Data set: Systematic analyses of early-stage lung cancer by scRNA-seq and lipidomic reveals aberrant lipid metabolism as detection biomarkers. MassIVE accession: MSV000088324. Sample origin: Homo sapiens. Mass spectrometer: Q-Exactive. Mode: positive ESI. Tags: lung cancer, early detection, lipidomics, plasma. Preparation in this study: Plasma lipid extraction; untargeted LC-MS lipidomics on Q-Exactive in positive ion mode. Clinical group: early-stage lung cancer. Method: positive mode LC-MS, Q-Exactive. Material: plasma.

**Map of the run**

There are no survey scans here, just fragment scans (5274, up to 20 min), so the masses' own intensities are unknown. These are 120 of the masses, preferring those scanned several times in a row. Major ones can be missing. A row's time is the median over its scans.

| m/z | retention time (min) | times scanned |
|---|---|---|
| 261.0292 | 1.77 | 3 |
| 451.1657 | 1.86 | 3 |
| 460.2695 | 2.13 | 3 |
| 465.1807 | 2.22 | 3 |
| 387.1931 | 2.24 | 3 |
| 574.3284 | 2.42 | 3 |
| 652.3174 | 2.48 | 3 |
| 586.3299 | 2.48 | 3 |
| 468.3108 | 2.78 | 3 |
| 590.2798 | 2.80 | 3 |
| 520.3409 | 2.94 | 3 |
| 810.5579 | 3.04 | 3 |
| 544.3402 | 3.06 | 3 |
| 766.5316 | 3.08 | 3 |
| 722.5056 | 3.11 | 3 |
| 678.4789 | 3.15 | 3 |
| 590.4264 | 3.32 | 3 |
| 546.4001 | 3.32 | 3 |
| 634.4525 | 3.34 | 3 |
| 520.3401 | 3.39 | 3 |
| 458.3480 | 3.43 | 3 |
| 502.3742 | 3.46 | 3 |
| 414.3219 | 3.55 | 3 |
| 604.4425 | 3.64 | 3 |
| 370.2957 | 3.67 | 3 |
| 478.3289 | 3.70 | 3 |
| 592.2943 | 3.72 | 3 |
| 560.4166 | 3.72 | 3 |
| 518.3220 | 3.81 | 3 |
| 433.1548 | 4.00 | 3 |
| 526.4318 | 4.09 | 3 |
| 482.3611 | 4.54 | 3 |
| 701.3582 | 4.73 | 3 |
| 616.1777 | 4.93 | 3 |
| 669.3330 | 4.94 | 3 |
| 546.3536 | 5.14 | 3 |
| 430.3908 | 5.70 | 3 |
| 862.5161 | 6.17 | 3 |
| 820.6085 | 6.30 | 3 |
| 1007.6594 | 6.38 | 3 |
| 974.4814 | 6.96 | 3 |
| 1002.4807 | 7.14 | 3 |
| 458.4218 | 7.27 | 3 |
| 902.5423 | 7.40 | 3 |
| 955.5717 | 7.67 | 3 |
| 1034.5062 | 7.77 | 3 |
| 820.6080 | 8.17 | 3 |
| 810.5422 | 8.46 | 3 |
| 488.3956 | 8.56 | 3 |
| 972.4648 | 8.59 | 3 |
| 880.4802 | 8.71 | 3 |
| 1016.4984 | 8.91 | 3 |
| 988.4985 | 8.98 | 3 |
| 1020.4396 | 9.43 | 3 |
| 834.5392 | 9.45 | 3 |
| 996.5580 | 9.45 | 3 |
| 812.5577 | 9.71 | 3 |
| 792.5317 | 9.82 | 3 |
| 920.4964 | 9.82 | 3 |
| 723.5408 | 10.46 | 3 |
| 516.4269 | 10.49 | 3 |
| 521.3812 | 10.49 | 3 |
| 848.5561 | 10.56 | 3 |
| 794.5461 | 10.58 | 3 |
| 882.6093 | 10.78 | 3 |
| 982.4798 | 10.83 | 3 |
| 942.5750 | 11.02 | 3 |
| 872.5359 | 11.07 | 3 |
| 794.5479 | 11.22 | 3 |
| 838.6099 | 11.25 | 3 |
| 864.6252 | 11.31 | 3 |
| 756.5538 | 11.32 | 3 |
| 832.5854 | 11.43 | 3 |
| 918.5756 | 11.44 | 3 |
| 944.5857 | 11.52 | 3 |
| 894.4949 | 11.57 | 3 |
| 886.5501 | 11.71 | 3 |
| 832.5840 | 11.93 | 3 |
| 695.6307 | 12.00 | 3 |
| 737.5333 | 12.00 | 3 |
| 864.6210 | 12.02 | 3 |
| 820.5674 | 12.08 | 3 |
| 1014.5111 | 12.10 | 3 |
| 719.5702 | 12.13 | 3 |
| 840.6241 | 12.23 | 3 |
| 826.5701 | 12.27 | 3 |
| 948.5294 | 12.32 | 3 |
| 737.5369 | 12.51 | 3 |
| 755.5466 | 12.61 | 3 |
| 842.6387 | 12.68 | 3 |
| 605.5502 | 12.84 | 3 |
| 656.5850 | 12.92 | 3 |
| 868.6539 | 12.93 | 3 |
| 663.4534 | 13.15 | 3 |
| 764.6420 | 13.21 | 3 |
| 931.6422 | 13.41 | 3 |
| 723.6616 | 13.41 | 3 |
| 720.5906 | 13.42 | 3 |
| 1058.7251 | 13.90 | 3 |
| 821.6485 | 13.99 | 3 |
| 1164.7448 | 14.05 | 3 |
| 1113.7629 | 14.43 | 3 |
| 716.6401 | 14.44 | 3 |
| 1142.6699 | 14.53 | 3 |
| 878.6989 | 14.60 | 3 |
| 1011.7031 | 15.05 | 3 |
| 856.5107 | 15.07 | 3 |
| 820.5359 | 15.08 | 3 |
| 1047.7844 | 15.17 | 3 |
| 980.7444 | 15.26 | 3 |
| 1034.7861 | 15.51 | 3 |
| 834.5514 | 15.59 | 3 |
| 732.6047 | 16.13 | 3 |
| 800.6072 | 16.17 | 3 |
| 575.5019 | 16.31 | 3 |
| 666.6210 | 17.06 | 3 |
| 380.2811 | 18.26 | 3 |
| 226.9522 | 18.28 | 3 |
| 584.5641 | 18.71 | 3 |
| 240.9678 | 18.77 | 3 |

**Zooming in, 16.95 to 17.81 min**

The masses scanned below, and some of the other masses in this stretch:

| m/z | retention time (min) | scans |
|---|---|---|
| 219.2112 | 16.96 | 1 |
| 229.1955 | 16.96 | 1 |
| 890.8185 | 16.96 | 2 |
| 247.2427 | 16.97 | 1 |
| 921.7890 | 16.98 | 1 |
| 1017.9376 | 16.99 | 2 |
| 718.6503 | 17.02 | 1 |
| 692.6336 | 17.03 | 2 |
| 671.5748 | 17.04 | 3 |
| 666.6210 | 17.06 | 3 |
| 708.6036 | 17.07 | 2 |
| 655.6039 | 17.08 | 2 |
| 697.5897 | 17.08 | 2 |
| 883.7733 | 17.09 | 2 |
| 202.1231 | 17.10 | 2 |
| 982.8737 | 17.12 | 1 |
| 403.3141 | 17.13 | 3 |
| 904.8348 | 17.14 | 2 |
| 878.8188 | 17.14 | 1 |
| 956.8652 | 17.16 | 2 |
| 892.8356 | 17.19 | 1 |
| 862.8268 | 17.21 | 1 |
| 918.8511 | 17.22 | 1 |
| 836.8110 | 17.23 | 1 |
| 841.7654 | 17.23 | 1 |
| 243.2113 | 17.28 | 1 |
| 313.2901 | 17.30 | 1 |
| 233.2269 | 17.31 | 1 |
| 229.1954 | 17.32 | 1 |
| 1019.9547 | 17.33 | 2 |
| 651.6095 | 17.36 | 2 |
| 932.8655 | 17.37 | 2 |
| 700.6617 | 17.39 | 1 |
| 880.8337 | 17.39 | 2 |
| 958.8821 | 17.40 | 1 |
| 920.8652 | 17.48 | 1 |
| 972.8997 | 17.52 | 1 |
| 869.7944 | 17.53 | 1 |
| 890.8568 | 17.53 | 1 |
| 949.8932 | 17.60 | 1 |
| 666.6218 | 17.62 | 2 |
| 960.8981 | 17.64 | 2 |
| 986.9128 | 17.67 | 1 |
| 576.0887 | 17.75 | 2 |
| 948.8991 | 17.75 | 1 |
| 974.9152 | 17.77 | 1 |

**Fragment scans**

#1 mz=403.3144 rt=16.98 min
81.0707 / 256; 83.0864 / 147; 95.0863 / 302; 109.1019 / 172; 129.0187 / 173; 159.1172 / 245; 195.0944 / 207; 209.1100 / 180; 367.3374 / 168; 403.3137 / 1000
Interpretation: Mass differences fit HCl to 367.3374. Fragments with one fitting formula: 159.1172 C12H15+, 109.1019 C8H13+, 95.0863 C7H11+, 83.0864 C6H11+, 81.0707 C6H9+. Formula: undetermined. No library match.

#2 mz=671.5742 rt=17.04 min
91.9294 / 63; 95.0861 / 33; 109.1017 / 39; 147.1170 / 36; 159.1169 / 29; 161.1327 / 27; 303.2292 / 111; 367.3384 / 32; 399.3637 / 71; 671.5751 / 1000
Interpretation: Peaks explained: 303.2292 C18H32NaO2+, 109.1017 C8H13+. C45H76NaO2+; most likely C45H76O2 as [M+Na]+. No structure assigned. Likely class: Steroids and steroid derivatives.

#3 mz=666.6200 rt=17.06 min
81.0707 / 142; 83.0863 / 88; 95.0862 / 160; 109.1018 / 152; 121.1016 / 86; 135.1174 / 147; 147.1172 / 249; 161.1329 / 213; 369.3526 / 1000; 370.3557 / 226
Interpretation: Elutes with scan 2, and the two masses fit one molecule, C45H76O2, as [M+Na]+ there and [M+NH4]+ here. Assigned product ions: 369.3526 C27H45+, 161.1329 C12H17+, 147.1172 C11H15+, 95.0862 C7H11+. Lipid: CE 18:2 (C45H76O2, [M+NH4]+).

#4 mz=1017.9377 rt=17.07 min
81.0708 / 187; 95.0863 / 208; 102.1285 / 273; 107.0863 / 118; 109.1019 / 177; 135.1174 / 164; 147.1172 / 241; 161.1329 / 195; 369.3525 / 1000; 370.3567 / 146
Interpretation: Fragments with one fitting formula: 161.1329 C12H17+, 147.1172 C11H15+, 102.1285 C6H16N+, 95.0863 C7H11+, 81.0708 C6H9+. Formula: undetermined. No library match.

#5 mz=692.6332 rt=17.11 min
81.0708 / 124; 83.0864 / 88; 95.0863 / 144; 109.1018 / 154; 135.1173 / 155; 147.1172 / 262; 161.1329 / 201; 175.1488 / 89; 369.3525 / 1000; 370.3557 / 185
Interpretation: Fragment formulas: 369.3525 C27H45+, 147.1172 C11H15+. Level 3: CE 20:3 | C47H78O2 | [M+NH4]+.

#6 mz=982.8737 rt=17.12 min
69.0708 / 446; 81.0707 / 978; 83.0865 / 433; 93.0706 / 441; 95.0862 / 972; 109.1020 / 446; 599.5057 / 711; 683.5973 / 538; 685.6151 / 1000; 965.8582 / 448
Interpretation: Fragments: 685.6151 C45H81O4+, 599.5057 C39H67O4+, 95.0862 C7H11+, 81.0707 C6H9+. C63H116NO6+; most likely C63H112O6 as [M+NH4]+. No structure assigned. Likely class: Glycerolipids.

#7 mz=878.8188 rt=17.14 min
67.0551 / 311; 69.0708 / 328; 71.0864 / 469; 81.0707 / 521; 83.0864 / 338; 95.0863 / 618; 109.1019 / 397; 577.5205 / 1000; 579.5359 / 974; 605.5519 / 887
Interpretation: [M+NH4]+ of TG 52:1, C55H104O6 (rule-based lipid annotation).

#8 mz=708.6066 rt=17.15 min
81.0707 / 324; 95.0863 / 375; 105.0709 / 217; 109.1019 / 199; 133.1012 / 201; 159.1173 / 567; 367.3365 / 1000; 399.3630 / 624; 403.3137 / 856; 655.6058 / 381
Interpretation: Fragments: 367.3365 C27H43+, 159.1173 C12H15+, 95.0863 C7H11+. Best ion formula, uncertain: C44H83ClNO3+.

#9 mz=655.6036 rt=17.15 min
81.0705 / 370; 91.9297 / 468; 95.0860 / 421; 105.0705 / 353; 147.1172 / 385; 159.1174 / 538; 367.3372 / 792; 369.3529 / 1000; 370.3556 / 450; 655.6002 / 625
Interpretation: Formula candidates: C44H79O3+ 0.69. If right, neutral C44H78O3, [M+H]+. Assuming C44H79O3+: fragments: 369.3529 C27H45+, 367.3372 C27H43+, 159.1174 C12H15+, 95.0860 C7H11+. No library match.

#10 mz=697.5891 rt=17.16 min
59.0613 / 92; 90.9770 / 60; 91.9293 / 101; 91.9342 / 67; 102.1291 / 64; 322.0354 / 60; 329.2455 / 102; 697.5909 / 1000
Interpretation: Elutes with scan 5, and the two masses fit one molecule, C47H78O2, as [M+NH4]+ there and [M+Na]+ here. So this ion is probably C47H78NaO2+.

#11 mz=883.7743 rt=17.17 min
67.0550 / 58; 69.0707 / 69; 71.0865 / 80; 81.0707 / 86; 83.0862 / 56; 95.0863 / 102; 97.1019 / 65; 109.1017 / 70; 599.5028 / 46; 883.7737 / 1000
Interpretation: Appears at about the same time as scan 7, and the two masses fit one molecule, C55H104O6, as [M+NH4]+ there and [M+Na]+ here. That would make the ion C55H104NaO6+.

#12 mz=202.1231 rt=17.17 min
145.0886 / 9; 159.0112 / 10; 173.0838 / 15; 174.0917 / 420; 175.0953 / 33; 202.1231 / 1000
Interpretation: Mass differences fit C2H4 to 174.0917. Tentatively 6-ethoxy-2,4-dimethylquinoline, CCOc1ccc2nc(C)cc(C)c2c1 (C13H15NO, [M+H]+).
Candidates for C13H15NO [M+H]+, with the chance of each: 0.66 6-ethoxy-2,4-dimethylquinoline, CCOc1ccc2nc(C)cc(C)c2c1; 0.34 something else

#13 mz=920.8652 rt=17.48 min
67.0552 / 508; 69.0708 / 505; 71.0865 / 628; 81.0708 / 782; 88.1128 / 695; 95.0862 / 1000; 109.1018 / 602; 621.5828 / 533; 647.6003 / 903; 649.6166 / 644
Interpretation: Fragment formulas: 647.6003 C42H79O4+, 95.0862 C7H11+, 81.0708 C6H9+. The ion is C58H114NO6+. Likely class: Glycerolipids.

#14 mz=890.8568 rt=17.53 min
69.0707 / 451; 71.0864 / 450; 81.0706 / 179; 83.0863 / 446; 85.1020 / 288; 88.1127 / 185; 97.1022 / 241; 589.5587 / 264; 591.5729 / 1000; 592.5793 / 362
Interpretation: Peaks explained: 591.5729 C39H75O3+, 589.5587 C39H73O3+, 85.1020 C6H13+, 83.0863 C6H11+, 71.0864 C5H11+, 69.0707 C5H9+. Best ion formula, uncertain: C57H112NO5+.

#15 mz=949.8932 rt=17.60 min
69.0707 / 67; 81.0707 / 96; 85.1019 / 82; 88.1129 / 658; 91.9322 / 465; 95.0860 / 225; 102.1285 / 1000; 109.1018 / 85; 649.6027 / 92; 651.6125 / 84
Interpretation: The ion is C59H117N2O6+. This ion alone may not settle the call.

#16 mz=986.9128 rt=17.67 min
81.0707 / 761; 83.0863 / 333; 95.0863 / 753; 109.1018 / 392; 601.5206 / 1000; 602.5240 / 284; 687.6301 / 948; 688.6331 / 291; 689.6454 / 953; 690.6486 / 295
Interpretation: Fragment formulas: 689.6454 C45H85O4+, 601.5206 C39H69O4+. triacylglycerol; TG 60:3; C63H116O6; [M+NH4]+. Sum composition; the individual chains are not resolved.

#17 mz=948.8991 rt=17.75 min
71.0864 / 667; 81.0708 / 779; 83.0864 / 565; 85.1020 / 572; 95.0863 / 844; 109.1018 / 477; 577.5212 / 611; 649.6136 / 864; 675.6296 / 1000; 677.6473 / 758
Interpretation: The ion is C60H118NO6+. Likely class: Glycerolipids.

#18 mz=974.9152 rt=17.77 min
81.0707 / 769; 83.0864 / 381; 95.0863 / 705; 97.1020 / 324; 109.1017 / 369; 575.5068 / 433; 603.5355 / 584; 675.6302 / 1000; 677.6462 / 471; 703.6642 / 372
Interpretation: Fragments: 675.6302 C44H83O4+, 81.0707 C6H9+. The ion is C62H120NO6+. Likely class: Glycerolipids.

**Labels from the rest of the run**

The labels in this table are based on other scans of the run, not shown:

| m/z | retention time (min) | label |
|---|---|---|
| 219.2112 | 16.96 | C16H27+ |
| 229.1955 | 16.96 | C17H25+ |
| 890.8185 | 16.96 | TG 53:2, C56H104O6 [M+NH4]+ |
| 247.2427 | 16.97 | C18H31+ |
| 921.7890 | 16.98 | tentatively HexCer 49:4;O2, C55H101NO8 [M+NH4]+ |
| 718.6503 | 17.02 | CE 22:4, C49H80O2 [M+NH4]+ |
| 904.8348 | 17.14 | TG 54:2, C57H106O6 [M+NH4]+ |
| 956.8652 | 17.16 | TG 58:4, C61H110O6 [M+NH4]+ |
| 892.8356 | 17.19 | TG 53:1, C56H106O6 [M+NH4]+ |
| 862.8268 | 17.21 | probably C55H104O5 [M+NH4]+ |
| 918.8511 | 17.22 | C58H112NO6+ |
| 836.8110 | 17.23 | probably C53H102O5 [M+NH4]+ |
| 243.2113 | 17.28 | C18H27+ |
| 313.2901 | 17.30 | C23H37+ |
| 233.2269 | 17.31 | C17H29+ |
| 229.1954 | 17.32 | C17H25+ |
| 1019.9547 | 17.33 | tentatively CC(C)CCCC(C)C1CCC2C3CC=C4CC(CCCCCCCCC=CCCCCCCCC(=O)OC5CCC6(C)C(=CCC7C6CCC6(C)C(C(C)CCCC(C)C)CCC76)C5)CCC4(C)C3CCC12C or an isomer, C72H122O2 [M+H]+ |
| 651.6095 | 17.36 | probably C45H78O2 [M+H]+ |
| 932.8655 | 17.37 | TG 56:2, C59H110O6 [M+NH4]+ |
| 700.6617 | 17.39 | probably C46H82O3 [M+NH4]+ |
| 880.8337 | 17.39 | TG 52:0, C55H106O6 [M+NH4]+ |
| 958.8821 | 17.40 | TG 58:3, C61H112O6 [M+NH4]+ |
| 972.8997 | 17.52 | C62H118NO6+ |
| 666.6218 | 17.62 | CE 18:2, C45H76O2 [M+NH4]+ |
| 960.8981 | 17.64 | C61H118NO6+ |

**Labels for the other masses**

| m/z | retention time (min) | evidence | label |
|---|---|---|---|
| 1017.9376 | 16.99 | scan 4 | no label |
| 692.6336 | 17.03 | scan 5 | CE 20:3, C47H78O2 [M+NH4]+ |
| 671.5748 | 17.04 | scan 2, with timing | probably [M+Na]+ of the molecule that gives 666.6210 (CE 18:2) |
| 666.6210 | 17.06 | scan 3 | CE 18:2, C45H76O2 [M+NH4]+ |
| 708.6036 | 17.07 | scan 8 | tentatively C44H83ClNO3+ |
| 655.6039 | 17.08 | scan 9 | no label |
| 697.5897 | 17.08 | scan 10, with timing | probably [M+Na]+ of the molecule that gives 692.6336 (CE 20:3) |
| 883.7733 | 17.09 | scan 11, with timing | probably [M+Na]+ of the molecule that gives 878.8188 (TG 52:1) |
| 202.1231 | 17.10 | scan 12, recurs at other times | tentatively 6-ethoxy-2,4-dimethylquinoline, C13H15NO [M+H]+ (perhaps background, or a peak's tail) |
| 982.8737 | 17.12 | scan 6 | probably C63H112O6 [M+NH4]+ |
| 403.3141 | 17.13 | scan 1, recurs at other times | no label (perhaps background, or a peak's tail) |
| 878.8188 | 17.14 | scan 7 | TG 52:1, C55H104O6 [M+NH4]+ |
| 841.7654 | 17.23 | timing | probably [M+Na]+ of the molecule that gives 836.8110 (C53H102O5) |
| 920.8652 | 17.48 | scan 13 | C58H114NO6+ |
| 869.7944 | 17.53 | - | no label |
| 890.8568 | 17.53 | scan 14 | tentatively C57H112NO5+ |
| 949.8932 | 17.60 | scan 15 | probably C59H117N2O6+ |
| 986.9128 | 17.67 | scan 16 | TG 60:3, C63H116O6 [M+NH4]+ |
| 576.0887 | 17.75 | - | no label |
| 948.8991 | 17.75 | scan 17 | C60H118NO6+ |
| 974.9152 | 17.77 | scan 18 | C62H120NO6+ |

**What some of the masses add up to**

- At 17.03 min, 2 masses probably come from one molecule, CE 20:3 (C47H78O2): 692.6336 [M+NH4]+ and 697.5897 [M+Na]+.
- At 17.06 min, 2 masses probably come from one molecule, CE 18:2 (C45H76O2): 666.6210 [M+NH4]+ and 671.5748 [M+Na]+.
- At 17.14 min, 2 masses probably come from one molecule, TG 52:1 (C55H104O6): 878.8188 [M+NH4]+ and 883.7733 [M+Na]+.
- At 17.23 min, 2 masses probably come from one molecule, C53H102O5: 836.8110 [M+NH4]+ and 841.7654 [M+Na]+.